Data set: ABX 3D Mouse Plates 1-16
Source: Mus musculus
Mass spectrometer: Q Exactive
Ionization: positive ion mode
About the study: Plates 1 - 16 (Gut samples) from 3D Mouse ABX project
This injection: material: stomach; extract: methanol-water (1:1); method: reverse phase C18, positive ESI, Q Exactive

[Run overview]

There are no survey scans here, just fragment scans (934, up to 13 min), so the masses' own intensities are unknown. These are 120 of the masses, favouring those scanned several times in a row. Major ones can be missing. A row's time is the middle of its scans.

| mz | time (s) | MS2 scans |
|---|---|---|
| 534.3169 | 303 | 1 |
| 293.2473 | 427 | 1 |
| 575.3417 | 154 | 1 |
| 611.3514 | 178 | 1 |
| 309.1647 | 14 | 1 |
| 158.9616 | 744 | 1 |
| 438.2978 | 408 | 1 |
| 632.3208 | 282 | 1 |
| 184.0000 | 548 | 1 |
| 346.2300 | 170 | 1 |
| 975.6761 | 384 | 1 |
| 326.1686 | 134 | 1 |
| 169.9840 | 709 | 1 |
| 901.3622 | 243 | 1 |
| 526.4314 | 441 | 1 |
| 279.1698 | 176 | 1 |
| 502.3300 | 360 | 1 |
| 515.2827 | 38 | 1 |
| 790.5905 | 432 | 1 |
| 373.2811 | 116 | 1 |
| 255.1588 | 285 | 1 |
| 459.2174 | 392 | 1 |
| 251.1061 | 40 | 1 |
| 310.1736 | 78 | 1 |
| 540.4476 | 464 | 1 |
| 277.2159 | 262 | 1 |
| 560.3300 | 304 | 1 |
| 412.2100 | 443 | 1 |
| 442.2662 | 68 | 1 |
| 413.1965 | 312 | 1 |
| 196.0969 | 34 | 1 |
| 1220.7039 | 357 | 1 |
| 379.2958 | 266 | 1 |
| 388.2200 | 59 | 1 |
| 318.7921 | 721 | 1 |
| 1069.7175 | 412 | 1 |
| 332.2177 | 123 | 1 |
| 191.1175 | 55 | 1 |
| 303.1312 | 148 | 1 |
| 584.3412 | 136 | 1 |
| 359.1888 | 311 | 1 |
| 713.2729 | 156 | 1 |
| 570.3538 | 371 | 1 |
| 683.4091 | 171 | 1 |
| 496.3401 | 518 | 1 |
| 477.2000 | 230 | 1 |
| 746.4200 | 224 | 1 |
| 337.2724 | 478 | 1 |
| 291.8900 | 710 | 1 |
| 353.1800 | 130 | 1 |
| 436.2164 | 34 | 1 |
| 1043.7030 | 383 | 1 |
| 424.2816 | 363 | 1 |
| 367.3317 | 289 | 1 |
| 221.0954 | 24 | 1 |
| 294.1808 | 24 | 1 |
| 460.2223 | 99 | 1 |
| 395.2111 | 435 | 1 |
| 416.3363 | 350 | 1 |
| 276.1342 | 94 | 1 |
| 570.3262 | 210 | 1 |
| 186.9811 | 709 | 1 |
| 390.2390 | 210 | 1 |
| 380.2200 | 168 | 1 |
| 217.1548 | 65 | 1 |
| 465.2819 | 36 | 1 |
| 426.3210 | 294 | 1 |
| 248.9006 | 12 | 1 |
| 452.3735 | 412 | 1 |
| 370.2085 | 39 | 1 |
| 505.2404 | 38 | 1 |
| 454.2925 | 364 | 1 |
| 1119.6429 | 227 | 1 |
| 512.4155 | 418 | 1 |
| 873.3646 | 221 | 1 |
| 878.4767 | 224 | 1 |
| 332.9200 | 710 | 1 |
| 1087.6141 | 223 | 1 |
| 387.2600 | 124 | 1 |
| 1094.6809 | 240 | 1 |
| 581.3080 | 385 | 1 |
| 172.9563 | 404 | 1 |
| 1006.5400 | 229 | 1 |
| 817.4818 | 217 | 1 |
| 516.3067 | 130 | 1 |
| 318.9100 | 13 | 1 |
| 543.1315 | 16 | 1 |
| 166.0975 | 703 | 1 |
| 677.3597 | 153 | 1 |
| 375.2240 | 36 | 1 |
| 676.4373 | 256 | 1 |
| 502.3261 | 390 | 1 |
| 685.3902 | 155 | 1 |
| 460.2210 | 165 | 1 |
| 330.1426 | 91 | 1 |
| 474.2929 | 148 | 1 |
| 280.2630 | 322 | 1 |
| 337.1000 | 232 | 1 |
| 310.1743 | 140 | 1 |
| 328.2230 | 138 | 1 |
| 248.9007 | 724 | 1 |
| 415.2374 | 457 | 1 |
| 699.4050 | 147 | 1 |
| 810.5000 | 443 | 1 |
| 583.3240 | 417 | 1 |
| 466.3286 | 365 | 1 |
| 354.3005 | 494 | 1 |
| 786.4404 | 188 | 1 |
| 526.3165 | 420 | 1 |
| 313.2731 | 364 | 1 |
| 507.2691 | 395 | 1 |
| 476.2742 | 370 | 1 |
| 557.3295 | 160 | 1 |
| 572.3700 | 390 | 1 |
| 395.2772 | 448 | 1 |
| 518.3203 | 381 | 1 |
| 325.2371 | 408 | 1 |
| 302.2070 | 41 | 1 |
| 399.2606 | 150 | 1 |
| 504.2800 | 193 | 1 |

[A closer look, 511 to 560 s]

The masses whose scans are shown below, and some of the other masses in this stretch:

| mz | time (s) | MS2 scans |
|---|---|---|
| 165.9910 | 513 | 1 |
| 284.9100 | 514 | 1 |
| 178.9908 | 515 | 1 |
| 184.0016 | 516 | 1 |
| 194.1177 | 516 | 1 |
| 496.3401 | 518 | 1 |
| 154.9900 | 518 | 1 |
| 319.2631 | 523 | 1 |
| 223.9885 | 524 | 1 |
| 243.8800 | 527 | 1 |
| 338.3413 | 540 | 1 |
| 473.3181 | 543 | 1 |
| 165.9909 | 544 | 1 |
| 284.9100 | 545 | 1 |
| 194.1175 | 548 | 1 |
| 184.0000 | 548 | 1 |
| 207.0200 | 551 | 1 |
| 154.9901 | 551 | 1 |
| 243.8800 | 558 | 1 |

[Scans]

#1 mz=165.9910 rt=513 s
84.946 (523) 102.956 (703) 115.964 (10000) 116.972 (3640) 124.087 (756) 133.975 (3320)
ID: Likely inorganic or metal-containing ion. Estimated probability 0.80.

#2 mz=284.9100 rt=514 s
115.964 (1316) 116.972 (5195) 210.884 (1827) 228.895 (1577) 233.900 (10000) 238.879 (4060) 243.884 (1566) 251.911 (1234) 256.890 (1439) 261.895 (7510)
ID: Likely inorganic or metal-containing ion. Estimated probability 0.80.

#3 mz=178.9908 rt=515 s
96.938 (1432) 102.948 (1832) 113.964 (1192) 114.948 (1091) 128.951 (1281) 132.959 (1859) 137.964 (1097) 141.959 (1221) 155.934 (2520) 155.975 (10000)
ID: Likely inorganic or metal-containing ion. Estimated probability 0.80.

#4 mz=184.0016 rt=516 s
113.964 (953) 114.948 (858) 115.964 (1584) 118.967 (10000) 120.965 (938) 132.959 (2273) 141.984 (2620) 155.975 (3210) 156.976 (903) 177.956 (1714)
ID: Likely inorganic or metal-containing ion. Estimated probability 0.80.

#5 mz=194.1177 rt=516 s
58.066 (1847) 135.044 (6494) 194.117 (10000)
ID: [M]+ of C11H16NO2; best candidate, uncertain: (4-carboxyphenyl)methyl-trimethylazanium, C[N+](C)(C)Cc1ccc(C(=O)O)cc1. Estimated probability 0.57.
Fragment ions: 58.066 C3H8N+; 135.044 C8H7O2+; 194.117 precursor
Candidates for C11H16NO2 [M]+, with the chance of each: (4-carboxyphenyl)methyl-trimethylazanium, C[N+](C)(C)Cc1ccc(C(=O)O)cc1: 57%; (3-carboxyphenyl)methyl-trimethylazanium, C[N+](C)(C)Cc1cccc(C(=O)O)c1: 6%; other: 37%

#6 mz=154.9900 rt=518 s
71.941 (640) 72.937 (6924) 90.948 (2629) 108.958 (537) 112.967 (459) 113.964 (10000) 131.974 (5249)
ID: Likely inorganic or metal-containing ion. Estimated probability 0.80.

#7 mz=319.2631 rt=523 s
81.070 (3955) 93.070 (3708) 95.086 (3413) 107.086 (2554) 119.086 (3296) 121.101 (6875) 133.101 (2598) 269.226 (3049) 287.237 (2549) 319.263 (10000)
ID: A weak lead: FA 20:3;O methyl ester, C21H36O3, [M+H-H2O]+. Estimated probability 0.73.
Fragment ions: 81.070 C6H9+; 93.070 C7H9+; 95.086 C7H11+; 107.086 C8H11+; 119.086 C9H11+; 121.101 C9H13+; 133.101 C10H13+; 269.226 C20H29+; 287.237 C20H31O+; 319.263 precursor

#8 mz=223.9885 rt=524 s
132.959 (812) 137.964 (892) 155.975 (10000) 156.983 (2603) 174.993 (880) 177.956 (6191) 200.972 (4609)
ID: Likely inorganic or metal-containing ion. Estimated probability 0.80.

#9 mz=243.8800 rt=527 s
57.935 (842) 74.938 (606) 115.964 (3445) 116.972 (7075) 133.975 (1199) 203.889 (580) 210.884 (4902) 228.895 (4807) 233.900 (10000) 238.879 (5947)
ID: Likely inorganic or metal-containing ion. Estimated probability 0.80.

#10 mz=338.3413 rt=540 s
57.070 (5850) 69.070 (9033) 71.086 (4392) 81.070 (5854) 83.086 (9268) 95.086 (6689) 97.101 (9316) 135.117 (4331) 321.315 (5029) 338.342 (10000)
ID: Likely formula C22H43NO ([M+H]+, ion C22H44NO+). Estimated probability 0.94. Likely class: Fatty Acyls.
Fragment ions: 57.070 C4H9+; 69.070 C5H9+; 71.086 C5H11+; 81.070 C6H9+; 83.086 C6H11+; 95.086 C7H11+; 97.101 C7H13+; 135.117 C10H15+; 321.315 C22H41O+; 338.342 precursor

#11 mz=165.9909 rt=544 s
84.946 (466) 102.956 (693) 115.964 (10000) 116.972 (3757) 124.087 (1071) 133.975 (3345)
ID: Likely inorganic or metal-containing ion. Estimated probability 0.80.

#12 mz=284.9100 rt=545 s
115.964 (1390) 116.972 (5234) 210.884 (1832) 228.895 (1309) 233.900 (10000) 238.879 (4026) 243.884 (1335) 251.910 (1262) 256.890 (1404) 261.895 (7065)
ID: Likely inorganic or metal-containing ion. Estimated probability 0.80.

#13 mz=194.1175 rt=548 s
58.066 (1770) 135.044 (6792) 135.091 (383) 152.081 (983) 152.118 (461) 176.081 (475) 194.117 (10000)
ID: Likely formula C11H15NO2 ([M+H]+, ion C11H16NO2+). A better scan would help confirm this. Estimated probability 0.86.
Fragment ions: 58.066 C3H8N+; 135.044 C8H7O2+; 194.117 precursor
Candidates for C11H15NO2 [M+H]+, with the chance of each: 1,3-Benzodioxolylbutanamine, CCC(N)Cc1ccc2c(c1)OCO2: 11%; 3-[[ethyl(methyl)amino]methyl]benzoic acid, CCN(C)Cc1cccc(C(=O)O)c1: 5%; other: 84%

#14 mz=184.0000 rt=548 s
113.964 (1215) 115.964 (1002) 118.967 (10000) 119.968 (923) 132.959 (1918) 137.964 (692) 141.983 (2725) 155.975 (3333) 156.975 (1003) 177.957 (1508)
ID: Likely inorganic or metal-containing ion. Estimated probability 0.80.

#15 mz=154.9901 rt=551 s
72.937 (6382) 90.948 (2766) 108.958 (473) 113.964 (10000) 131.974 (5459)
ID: Likely inorganic or metal-containing ion. Estimated probability 0.80.

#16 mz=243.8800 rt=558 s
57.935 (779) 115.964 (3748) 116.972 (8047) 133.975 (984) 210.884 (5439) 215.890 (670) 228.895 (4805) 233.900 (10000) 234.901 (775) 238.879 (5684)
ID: Likely inorganic or metal-containing ion. Estimated probability 0.80.

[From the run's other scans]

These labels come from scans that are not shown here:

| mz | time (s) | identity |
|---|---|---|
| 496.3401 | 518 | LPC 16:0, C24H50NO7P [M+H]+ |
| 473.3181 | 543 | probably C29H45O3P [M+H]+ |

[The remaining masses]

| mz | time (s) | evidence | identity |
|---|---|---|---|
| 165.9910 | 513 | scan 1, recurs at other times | probably an inorganic or metal-containing ion (perhaps background, or a peak's tail) |
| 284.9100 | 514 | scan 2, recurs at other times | probably an inorganic or metal-containing ion (perhaps background, or a peak's tail) |
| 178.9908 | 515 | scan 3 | probably an inorganic or metal-containing ion |
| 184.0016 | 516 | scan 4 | probably an inorganic or metal-containing ion |
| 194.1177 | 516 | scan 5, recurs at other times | tentatively (4-carboxyphenyl)methyl-trimethylazanium, C11H16NO2 [M]+, usually a lab contaminant (perhaps background, or a peak's tail) |
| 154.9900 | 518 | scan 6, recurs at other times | probably an inorganic or metal-containing ion (perhaps background, or a peak's tail) |
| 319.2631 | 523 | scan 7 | tentatively FA 20:3;O methyl ester, C21H36O3 [M+H-H2O]+ |
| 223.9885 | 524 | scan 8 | probably an inorganic or metal-containing ion |
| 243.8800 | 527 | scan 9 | probably an inorganic or metal-containing ion |
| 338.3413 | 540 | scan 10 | probably C22H43NO [M+H]+ |
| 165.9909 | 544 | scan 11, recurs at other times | probably an inorganic or metal-containing ion (perhaps background, or a peak's tail) |
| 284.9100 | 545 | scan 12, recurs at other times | probably an inorganic or metal-containing ion (perhaps background, or a peak's tail) |
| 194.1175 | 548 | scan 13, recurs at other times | probably C11H15NO2 [M+H]+ (perhaps background, or a peak's tail) |
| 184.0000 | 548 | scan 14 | probably an inorganic or metal-containing ion |
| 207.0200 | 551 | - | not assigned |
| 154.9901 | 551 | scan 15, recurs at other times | probably an inorganic or metal-containing ion (perhaps background, or a peak's tail) |
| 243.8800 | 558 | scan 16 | probably an inorganic or metal-containing ion |